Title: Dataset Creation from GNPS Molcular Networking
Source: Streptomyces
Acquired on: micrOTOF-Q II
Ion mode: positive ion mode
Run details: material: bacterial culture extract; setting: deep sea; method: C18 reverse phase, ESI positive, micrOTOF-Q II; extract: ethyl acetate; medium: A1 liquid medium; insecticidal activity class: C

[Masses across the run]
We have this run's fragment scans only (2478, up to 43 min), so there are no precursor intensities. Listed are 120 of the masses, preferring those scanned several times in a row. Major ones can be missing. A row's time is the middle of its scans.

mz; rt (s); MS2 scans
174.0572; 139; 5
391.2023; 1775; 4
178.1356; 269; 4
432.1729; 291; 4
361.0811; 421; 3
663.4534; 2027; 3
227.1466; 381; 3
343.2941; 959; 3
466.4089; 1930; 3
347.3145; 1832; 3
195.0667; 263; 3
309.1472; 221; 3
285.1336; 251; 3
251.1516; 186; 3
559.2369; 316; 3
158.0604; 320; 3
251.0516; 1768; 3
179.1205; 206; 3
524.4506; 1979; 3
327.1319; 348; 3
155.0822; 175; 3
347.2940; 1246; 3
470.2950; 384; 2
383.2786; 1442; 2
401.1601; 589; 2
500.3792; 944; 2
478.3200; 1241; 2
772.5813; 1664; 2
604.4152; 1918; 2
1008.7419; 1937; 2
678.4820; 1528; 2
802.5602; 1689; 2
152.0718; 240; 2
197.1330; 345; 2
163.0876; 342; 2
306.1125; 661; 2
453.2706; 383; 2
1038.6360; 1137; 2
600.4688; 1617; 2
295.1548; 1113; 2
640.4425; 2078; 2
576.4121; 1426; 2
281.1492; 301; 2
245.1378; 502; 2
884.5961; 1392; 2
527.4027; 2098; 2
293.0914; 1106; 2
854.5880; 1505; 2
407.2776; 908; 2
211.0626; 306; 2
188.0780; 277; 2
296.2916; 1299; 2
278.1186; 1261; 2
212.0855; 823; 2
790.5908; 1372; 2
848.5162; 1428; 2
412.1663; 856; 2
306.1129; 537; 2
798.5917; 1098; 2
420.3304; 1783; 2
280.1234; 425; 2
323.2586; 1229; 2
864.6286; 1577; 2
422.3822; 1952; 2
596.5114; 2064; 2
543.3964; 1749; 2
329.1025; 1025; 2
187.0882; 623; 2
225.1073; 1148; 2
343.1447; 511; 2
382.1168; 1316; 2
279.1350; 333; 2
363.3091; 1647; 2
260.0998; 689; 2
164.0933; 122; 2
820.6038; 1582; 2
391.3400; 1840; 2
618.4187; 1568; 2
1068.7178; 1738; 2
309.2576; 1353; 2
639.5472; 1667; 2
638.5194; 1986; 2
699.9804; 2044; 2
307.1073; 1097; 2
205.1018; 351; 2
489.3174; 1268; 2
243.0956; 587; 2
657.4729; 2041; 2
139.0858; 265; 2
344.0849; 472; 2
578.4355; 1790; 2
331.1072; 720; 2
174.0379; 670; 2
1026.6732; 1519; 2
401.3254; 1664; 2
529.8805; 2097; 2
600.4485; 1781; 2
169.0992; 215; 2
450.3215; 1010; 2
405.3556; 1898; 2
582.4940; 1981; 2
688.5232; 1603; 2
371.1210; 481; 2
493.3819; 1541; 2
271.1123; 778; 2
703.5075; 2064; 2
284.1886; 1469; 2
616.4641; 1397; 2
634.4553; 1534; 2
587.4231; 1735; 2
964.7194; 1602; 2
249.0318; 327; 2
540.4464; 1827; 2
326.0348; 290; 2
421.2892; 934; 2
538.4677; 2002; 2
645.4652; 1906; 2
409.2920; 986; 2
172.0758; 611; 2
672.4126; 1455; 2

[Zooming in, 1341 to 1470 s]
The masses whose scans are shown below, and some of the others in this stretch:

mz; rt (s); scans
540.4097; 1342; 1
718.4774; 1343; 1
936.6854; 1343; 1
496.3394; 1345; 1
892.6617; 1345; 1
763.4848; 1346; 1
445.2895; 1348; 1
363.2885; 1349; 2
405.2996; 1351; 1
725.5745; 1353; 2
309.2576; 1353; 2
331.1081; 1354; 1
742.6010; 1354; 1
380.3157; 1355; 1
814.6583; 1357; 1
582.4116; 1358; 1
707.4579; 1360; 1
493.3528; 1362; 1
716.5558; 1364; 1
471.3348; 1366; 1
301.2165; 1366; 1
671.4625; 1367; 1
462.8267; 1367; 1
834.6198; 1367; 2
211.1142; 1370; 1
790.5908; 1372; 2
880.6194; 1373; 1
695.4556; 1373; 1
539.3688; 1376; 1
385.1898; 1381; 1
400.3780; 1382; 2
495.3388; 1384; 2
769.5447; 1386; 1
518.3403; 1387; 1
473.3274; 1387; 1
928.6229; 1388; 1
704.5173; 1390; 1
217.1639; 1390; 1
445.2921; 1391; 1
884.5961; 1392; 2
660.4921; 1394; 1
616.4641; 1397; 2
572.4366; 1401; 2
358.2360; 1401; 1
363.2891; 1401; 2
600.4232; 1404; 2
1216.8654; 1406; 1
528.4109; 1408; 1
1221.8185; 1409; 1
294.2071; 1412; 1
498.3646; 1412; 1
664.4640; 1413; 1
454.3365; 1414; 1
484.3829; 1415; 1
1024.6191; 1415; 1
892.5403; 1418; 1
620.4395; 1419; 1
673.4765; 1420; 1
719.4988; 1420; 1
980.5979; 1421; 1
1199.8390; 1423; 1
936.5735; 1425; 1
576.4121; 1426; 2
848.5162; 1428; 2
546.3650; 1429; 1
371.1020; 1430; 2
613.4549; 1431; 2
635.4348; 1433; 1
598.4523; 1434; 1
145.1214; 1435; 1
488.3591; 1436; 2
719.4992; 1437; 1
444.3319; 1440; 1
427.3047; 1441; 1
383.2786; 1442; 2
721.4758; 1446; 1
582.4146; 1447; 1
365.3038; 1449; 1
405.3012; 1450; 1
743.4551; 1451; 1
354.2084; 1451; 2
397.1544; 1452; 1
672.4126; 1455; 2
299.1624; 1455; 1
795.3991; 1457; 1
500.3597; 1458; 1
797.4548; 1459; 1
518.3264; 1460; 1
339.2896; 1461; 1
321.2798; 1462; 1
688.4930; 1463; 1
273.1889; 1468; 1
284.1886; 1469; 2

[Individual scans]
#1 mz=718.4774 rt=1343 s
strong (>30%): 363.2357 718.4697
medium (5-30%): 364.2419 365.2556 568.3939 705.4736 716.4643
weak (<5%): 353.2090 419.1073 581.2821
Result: Tentative formulas, best first: C41H69NO7P+, score 0.09.

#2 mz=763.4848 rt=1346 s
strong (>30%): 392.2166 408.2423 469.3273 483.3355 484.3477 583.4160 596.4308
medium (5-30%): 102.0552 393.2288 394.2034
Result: Neutral losses: C6H12O6 to 583.4160. Fragments with one fitting formula: 102.0552 C4H8NO2+.

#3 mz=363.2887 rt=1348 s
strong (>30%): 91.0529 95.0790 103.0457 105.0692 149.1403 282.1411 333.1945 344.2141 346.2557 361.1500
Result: Fragments with one fitting formula: 105.0692 C8H9+.

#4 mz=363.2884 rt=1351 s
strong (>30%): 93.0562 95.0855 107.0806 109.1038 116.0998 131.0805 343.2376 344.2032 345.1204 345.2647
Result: Ion formula probably C23H39O3+. Another ion of the same compound would help confirm this. Some main peaks are unassigned, so the spectrum may be mixed.

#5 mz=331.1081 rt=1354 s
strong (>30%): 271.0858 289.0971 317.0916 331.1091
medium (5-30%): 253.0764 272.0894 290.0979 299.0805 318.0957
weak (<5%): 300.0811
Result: Likely formula C20H14N2O3 ([M+H]+, ion C20H15N2O3+). (p = 0.95).
Annotated peaks:
  271.0858: C18H11N2O+ loss of C2H4O2
  289.0971: C18H13N2O2+ loss of C2H2O
  299.0805: C19H11N2O2+ loss of CH4O
  317.0916: C19H13N2O3+ loss of CH2
  331.1091: C20H15N2O3+ (precursor)
Structure candidates for C20H14N2O3 [M+H]+, most likely first:
  methyl 1-benzoyl-9H-pyrido[3,4-b]indole-3-carboxylate, COC(=O)c1cc2c([nH]c3ccccc32)c(C(=O)c2ccccc2)n1 0.24
  COC(=O)c1cc2c([nH]c3ccccc32)c(-c2ccc(C=O)cc2)n1 0.06
  COC(=O)c1ncc2nc(-c3cccc4ccccc34)ccc2c1O 0.05
  not listed 0.65

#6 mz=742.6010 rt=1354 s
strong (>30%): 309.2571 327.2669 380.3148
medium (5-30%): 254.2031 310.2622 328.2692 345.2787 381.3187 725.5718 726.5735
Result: Ion formula probably C46H80NO6+. Another ion of the same compound would help confirm this. (p = 0.78).
Annotated peaks:
  309.2571: C23H33+
  327.2669: C23H35O+
  345.2787: C23H37O2+
  380.3148: C23H42NO3+
  725.5718: C46H77O6+ loss of NH3
  726.5735: C46H78O6+•

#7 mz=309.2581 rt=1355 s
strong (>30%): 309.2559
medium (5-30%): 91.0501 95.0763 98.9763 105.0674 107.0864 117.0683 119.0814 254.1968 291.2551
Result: Unknown.

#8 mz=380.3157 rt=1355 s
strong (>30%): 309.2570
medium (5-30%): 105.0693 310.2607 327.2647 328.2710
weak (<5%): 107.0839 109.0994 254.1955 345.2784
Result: Likely formula C23H38O3 ([M+NH4]+, ion C23H42NO3+). (p = 0.74).
Annotated peaks:
  105.0693: C8H9+
  309.2570: C23H33+
  327.2647: C23H35O+ loss of 2 H2O + NH3
  345.2784: C23H37O2+ loss of H2O + NH3
Structure candidates for C23H38O3 [M+NH4]+, most likely first:
  24-Nor-5beta-chol-22-ene-3alpha,7alpha,12alpha-triol, C=CC(C)C1CCC2C3C(O)CC4CC(O)CCC4(C)C3CC(O)C12C 0.29
  CC(CCC=O)C1CCC2C1CCC1C2C(O)CC2CC(O)CCC21C 0.05
  CC1CC(C)C23C(O)CC4C(C(O)CC5CC(O)CCC54C)C2CCC13 0.04
  CCCC(C)C1CCC2C3C(O)CC4CC(O)CCC4(C)C3CC3OC312 0.04
  not listed 0.58

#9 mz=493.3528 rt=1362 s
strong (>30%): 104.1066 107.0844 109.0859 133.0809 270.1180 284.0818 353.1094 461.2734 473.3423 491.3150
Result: Neutral losses: HF to 473.3423. Fragments with one fitting formula: 104.1066 C5H14NO+. Often a marker: 104.1066 (choline); isomers are possible.

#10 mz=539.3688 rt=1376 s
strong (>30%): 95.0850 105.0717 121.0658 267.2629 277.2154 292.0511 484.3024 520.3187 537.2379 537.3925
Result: Fragments with one fitting formula: 95.0850 C7H11+.

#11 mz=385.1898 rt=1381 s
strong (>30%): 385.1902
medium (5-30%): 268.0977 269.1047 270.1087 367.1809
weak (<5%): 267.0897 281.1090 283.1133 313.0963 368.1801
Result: Likely 6-[4-(acridin-9-ylamino)phenyl]hexanoic acid, O=C(O)CCCCCc1ccc(Nc2c3ccccc3nc3ccccc23)cc1 (C25H24N2O2, [M+H]+). (p = 0.72). Class: Quinolines and derivatives.
Annotated peaks:
  267.0897: C19H11N2+ loss of C6H14O2
  268.0977: C19H12N2+•
  269.1047: C19H13N2+ (piece *c1ccc(Nc2c3ccccc3nc3ccccc23)cc1)
  313.0963: C20H13N2O2+ loss of C5H12
  367.1809: C25H23N2O+ loss of H2O
  385.1902: C25H25N2O2+ (precursor)
Structure candidates for C25H24N2O2 [M+H]+, most likely first:
  6-[4-(acridin-9-ylamino)phenyl]hexanoic acid, O=C(O)CCCCCc1ccc(Nc2c3ccccc3nc3ccccc23)cc1 0.72
  not listed 0.28

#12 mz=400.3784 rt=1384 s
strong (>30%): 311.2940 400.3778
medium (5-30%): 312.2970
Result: Tentatively 2-hydroxyethyl-dimethyl-(2-octadecanoyloxyethyl)azanium, CCCCCCCCCCCCCCCCCC(=O)OCC[N+](C)(C)CCO or a related isomer (C24H50NO3, [M]+). (p = 0.59).
Annotated peaks:
  311.2940: C20H39O2+ loss of C4H11NO
  400.3778: C24H50NO3+ (precursor)

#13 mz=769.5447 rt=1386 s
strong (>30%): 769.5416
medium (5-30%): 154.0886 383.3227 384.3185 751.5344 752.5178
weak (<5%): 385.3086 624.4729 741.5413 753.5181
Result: Neutral losses: NH3 to 752.5178, H2O to 751.5344.

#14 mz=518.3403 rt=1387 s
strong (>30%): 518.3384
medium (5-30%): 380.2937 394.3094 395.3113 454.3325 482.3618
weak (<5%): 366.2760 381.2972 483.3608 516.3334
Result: Neutral losses: HCl to 482.3618.

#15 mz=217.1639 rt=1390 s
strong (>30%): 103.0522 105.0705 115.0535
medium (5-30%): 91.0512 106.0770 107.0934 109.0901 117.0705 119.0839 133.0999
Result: Unassigned.

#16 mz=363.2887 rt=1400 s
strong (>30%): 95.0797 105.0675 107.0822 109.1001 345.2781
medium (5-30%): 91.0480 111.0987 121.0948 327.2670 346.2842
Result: Ion formula probably C23H39O3+. Some main peaks are unassigned, so the spectrum may be mixed.

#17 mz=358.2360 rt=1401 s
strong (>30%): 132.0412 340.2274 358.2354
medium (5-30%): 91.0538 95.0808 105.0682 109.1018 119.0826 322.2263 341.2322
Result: Ion formula probably C22H32NO3+. (p = 0.64).
Annotated peaks:
  91.0538: C7H7+
  105.0682: C8H9+
  109.1018: C8H13+
  340.2274: C22H30NO2+ loss of H2O
  358.2354: C22H32NO3+ (precursor)
Structure candidates for C22H31NO3 [M+H]+, most likely first:
  Songorine, C=C1C2CC3(C1O)C1CC4C5(C)CCC(O)C4(C1N(CC)C5)C3CC2=O 0.14
  not listed 0.86

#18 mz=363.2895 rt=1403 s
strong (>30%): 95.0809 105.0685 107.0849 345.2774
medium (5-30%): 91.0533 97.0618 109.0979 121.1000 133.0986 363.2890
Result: Neutral losses: H2O to 345.2774. Fragments with one fitting formula: 121.1000 C9H13+, 107.0849 C8H11+, 91.0533 C7H7+. Often a marker: 91.0533 (benzyl or tropylium); isomers are possible.

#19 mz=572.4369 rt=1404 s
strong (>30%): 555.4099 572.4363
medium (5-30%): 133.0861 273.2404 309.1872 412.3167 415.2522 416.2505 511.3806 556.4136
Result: Likely formula C28H58O10 ([M+NH4]+, ion C28H62NO10+). (p = 0.83).
Annotated peaks:
  133.0861: C6H13O3+
  273.2404: C16H33O3+
  309.1872: C14H29O7+
  415.2522: C18H39O10+ loss of C10H23N
  511.3806: C26H55O9+ loss of C2H7NO
  555.4099: C28H59O10+ loss of NH3
  572.4363: C28H62NO10+ (precursor)
Structure candidates for C28H58O10 [M+NH4]+, most likely first:
  CCCCCCCCCCOCCOCCOCCOCCOCCOCCOCCOCCOCCO 0.49
  CC(C)CCCCCCCOCCOCCOCCOCCOCCOCCOCCOCCOCCO 0.04
  not listed 0.47

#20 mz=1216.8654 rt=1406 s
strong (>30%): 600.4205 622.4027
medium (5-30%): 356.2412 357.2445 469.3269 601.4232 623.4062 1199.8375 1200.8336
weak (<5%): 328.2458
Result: Ion formula probably C63H114N11O12+. Some main peaks are unassigned, so the spectrum may be mixed.

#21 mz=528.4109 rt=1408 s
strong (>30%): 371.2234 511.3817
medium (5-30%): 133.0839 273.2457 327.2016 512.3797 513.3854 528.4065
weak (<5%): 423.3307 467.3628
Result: The ion is C26H58NO9+. (p = 1.00).
Annotated peaks:
  273.2457: C19H31N+•
  327.2016: C14H31O8+
  371.2234: C16H35O9+ loss of C10H23N
  423.3307: C22H47O7+ loss of C4H11NO2
  511.3817: C26H55O9+ loss of NH3
  512.3797: C25H54NO9+ loss of CH4
  528.4065: C26H58NO9+ (precursor)

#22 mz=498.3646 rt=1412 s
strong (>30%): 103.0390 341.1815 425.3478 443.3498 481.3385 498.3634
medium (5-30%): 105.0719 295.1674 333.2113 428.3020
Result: Neutral losses: NH3 to 481.3385. Fragments with one fitting formula: 103.0390 C4H7O3+. Tentative formulas, best first: C28H49N3NaO3+, score 0.22.

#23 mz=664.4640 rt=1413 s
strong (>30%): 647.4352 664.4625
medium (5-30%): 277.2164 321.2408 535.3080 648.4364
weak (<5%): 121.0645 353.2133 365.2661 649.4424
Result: Likely formula C34H62O11 ([M+NH4]+, ion C34H66NO11+). (p = 0.95).
Annotated peaks:
  121.0645: C8H9O+
  277.2164: C18H29O2+
  321.2408: C20H33O3+
  365.2661: C22H37O4+
  535.3080: C26H47O11+ loss of C8H19N
  647.4352: C34H63O11+ loss of NH3
  664.4625: C34H66NO11+ (precursor)
Structure candidates for C34H62O11 [M+NH4]+, most likely first:
  Oxtoxynol-10, CC(C)(C)CC(C)(C)c1ccc(OCCOCCOCCOCCOCCOCCOCCOCCOCCOCCO)cc1 0.48
  CCCCCC(C)(C)c1ccc(OCCOCCOCCOCCOCCOCCOCCOCCOCCOCCO)cc1 0.07
  CCCCCCCCc1ccc(OCCOCCOCCOCCOCCOCCOCCOCCOCCOCCO)cc1 0.04
  CCCCCCCCc1ccccc1OCCOCCOCCOCCOCCOCCOCCOCCOCCOCCO 0.04
  not listed 0.37

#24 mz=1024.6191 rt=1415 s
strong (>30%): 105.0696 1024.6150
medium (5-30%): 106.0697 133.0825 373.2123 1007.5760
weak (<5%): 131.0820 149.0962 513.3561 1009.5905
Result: Fragments with one fitting formula: 149.0962 C10H13O+, 105.0696 C8H9+.

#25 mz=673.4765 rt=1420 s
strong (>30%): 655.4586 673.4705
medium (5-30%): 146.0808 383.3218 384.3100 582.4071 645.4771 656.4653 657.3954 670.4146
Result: Neutral losses: CO to 645.4771. Fragments with one fitting formula: 146.0808 C6H12NO3+.

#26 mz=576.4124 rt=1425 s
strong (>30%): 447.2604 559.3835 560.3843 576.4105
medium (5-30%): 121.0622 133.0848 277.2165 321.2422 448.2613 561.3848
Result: [M+NH4]+ of C30H54O9; best candidate, uncertain: Anapoe-X-114, CC(C)(C)CC(C)(C)c1ccc(OCCOCCOCCOCCOCCOCCOCCOCCO)cc1. (p = 0.63).
Annotated peaks:
  133.0848: C6H13O3+
  277.2165: C18H29O2+
  559.3835: C30H55O9+ loss of NH3
  576.4105: C30H58NO9+ (precursor)
Structure candidates for C30H54O9 [M+NH4]+, most likely first:
  Anapoe-X-114, CC(C)(C)CC(C)(C)c1ccc(OCCOCCOCCOCCOCCOCCOCCOCCO)cc1 0.63
  not listed 0.37

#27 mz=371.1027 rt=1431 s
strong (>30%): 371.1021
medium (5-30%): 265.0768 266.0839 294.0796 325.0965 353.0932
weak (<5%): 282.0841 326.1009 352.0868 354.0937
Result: Reads as metal adduct ion. (p = 0.54)

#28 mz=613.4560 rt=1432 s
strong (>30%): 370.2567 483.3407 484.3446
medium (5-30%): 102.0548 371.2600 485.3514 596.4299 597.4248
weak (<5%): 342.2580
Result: Neutral losses: NH3 to 596.4299. Fragments with one fitting formula: 102.0548 C4H8NO2+.

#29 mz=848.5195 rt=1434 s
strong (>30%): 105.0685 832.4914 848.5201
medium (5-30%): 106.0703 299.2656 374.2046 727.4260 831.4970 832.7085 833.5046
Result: Unassigned.

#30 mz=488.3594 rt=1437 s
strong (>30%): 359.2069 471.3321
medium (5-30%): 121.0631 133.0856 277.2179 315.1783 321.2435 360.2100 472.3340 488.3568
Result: Likely CC(C)(C)CC(C)(C)c1ccc(OCCOCCOCCOCCOCCOCCO)cc1 (C26H46O7, [M+NH4]+). (p = 0.74).
Annotated peaks:
  121.0631: C8H9O+
  315.1783: C16H27O6+ loss of C10H23NO
  359.2069: C18H31O7+ (piece *c1ccc(OCCOCCOCCOCCOCCOCCO)cc1)
  471.3321: C26H47O7+ loss of NH3
  488.3568: C26H50NO7+ (precursor)
Structure candidates for C26H46O7 [M+NH4]+, most likely first:
  CC(C)(C)CC(C)(C)c1ccc(OCCOCCOCCOCCOCCOCCO)cc1 0.74
  not listed 0.26

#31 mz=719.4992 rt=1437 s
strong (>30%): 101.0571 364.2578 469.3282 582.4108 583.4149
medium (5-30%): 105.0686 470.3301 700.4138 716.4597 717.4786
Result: Not annotated.

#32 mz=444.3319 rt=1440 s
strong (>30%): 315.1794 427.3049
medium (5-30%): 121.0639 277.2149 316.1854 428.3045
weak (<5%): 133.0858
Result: Likely CC(C)(C)CC(C)(C)c1ccc(OCCOCCOCCOCCOCCO)cc1 (C24H42O6, [M+NH4]+). (p = 0.74).
Annotated peaks:
  121.0639: C8H9O+
  315.1794: C16H27O6+ (piece *c1ccc(OCCOCCOCCOCCOCCO)cc1)
  427.3049: C24H43O6+ loss of NH3
Structure candidates for C24H42O6 [M+NH4]+, most likely first:
  CC(C)(C)CC(C)(C)c1ccc(OCCOCCOCCOCCOCCO)cc1 0.74
  not listed 0.26

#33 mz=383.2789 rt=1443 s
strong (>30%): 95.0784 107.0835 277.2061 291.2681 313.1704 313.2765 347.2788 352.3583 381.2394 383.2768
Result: Ion formula probably C22H39O5+. Some main peaks are unassigned, so the spectrum may be mixed.

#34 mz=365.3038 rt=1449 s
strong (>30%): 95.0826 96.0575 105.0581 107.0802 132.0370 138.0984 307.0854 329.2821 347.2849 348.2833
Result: Neutral losses: 2 H2O to 329.2821. Fragments with one fitting formula: 107.0802 C3H11N2O2+.

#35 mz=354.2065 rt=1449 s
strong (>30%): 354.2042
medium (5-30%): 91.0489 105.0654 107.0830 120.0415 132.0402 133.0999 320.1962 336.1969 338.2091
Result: Ion formula probably C22H28NO3+.

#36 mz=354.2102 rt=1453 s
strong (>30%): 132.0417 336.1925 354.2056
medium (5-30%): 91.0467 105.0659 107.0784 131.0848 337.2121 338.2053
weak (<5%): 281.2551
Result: Fragments with one fitting formula: 131.0848 C10H11+.

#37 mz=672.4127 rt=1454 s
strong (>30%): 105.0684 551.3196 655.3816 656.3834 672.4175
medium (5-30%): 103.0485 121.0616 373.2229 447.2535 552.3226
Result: Neutral losses: NH3 to 655.3816. Fragments with one fitting formula: 103.0485 C3H7N2O2+.

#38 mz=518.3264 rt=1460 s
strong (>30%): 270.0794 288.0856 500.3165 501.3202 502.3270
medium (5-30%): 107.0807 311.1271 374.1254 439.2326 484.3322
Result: Neutral losses: H2O to 500.3165. Fragments with one fitting formula: 107.0807 C3H11N2O2+.

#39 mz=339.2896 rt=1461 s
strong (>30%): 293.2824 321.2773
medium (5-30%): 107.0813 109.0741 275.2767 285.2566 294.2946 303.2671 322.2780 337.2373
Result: Likely formula C21H38O3 ([M+H]+, ion C21H39O3+). (p = 0.82).
Annotated peaks:
  285.2566: C21H33+ loss of 3 H2O
  293.2824: C20H37O+ loss of CH2O2
  303.2671: C21H35O+ loss of 2 H2O
  321.2773: C21H37O2+ loss of H2O
Structure candidates for C21H38O3 [M+H]+, most likely first:
  3-hexadecylidene-4-hydroxy-5-methyloxolan-2-one, CCCCCCCCCCCCCCCC=C1C(=O)OC(C)C1O 0.09
  3-hexadecyl-5-hydroxy-5-methylfuran-2-one, CCCCCCCCCCCCCCCCC1=CC(C)(O)OC1=O 0.06
  not listed 0.85

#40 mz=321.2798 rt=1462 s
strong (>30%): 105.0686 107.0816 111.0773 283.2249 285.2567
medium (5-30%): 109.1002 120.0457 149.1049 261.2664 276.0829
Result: Ion formula probably C21H37O2+. Another ion of the same compound would help confirm this. Some main peaks are unassigned, so the spectrum may be mixed.

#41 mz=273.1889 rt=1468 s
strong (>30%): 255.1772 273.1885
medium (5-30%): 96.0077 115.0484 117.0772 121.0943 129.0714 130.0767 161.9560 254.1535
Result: Neutral losses: H2O to 255.1772.

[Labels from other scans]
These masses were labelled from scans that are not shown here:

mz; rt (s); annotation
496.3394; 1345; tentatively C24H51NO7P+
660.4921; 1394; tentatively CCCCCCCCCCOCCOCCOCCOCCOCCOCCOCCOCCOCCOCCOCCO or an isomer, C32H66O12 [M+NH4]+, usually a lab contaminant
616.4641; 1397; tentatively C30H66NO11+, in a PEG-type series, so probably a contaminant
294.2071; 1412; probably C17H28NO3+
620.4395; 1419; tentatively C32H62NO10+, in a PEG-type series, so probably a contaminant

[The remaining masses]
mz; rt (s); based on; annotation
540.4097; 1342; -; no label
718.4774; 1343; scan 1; no label
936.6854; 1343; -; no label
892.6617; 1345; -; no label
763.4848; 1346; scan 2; no label
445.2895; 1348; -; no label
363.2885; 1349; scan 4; tentatively C23H39O3+ (the spectrum may be mixed)
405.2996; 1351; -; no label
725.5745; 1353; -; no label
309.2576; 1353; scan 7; no label
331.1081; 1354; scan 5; probably C20H14N2O3 [M+H]+
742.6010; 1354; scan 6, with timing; probably [2M+NH4]+ of the molecule that gives 380.3157 (C23H38O3)
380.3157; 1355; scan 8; probably C23H38O3 [M+NH4]+
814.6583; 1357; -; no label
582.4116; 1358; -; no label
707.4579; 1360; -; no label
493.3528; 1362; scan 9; no label
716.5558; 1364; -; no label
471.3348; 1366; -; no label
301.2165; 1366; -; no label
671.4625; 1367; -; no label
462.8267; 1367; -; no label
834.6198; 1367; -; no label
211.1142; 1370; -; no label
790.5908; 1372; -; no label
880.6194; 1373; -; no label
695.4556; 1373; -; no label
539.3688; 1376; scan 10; no label
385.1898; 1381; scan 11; likely 6-[4-(acridin-9-ylamino)phenyl]hexanoic acid, C25H24N2O2 [M+H]+
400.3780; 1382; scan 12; tentatively 2-hydroxyethyl-dimethyl-(2-octadecanoyloxyethyl)azanium or an isomer, C24H50NO3 [M]+, usually a lab contaminant
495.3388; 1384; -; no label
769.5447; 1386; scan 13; no label
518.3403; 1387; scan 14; no label
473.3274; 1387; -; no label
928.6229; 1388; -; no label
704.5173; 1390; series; likely a PEG-type polymer or detergent, one of a series 44.026 Da apart in neutral mass
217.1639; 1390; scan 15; no label
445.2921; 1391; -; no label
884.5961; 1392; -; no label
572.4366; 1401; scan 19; probably C28H58O10 [M+NH4]+, in a PEG-type series, so probably a contaminant
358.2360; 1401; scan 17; tentatively C22H32NO3+
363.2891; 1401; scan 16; tentatively C23H39O3+ (the spectrum may be mixed)
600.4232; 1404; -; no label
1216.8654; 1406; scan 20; tentatively C63H114N11O12+ (the spectrum may be mixed)
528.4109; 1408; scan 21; C26H58NO9+, in a PEG-type series, so probably a contaminant
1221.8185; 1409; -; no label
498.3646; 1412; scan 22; no label
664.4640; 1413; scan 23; probably C34H62O11 [M+NH4]+
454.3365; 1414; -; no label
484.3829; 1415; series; likely a PEG-type polymer or detergent, one of a series 44.026 Da apart in neutral mass
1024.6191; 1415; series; likely a PEG-type polymer or detergent, one of a series 44.026 Da apart in neutral mass
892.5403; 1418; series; likely a PEG-type polymer or detergent, one of a series 44.026 Da apart in neutral mass
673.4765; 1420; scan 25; no label
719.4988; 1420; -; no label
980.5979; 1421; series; likely a PEG-type polymer or detergent, one of a series 44.026 Da apart in neutral mass
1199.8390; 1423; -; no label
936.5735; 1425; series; likely a PEG-type polymer or detergent, one of a series 44.026 Da apart in neutral mass
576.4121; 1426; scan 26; tentatively Anapoe-X-114, C30H54O9 [M+NH4]+, usually a lab contaminant
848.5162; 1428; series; likely a PEG-type polymer or detergent, one of a series 44.026 Da apart in neutral mass
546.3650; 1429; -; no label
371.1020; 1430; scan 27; probably a metal adduct ion
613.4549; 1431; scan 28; no label
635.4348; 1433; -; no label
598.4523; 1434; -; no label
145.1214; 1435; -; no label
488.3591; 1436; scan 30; likely CC(C)(C)CC(C)(C)c1ccc(OCCOCCOCCOCCOCCOCCO)cc1, C26H46O7 [M+NH4]+, usually a lab contaminant
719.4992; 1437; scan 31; no label
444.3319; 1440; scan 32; likely CC(C)(C)CC(C)(C)c1ccc(OCCOCCOCCOCCOCCO)cc1, C24H42O6 [M+NH4]+, usually a lab contaminant
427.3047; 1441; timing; probably [M+H]+ of the molecule that gives 444.3319 (likely CC(C)(C)CC(C)(C)c1ccc(OCCOCCOCCOCCOCCO)cc1), usually a lab contaminant
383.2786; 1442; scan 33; tentatively C22H39O5+ (the spectrum may be mixed)
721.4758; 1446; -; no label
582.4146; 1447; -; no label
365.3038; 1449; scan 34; no label
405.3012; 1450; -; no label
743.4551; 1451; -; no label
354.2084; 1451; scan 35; tentatively C22H28NO3+
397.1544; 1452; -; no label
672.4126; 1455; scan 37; no label
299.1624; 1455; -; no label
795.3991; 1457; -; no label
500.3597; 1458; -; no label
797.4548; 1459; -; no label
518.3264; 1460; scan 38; no label
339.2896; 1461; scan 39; probably C21H38O3 [M+H]+
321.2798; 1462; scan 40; tentatively C21H37O2+ (the spectrum may be mixed)
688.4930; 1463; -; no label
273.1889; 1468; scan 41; no label
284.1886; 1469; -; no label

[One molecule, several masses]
- At 1355 s, 2 masses probably come from one molecule, C23H38O3: 380.3157 [M+NH4]+ and 742.6010 [2M+NH4]+.
- At 1440 s, 2 masses probably come from one molecule, likely CC(C)(C)CC(C)(C)c1ccc(OCCOCCOCCOCCOCCO)cc1 (C24H42O6), usually a lab contaminant: 444.3319 [M+NH4]+ and 427.3047 [M+H]+.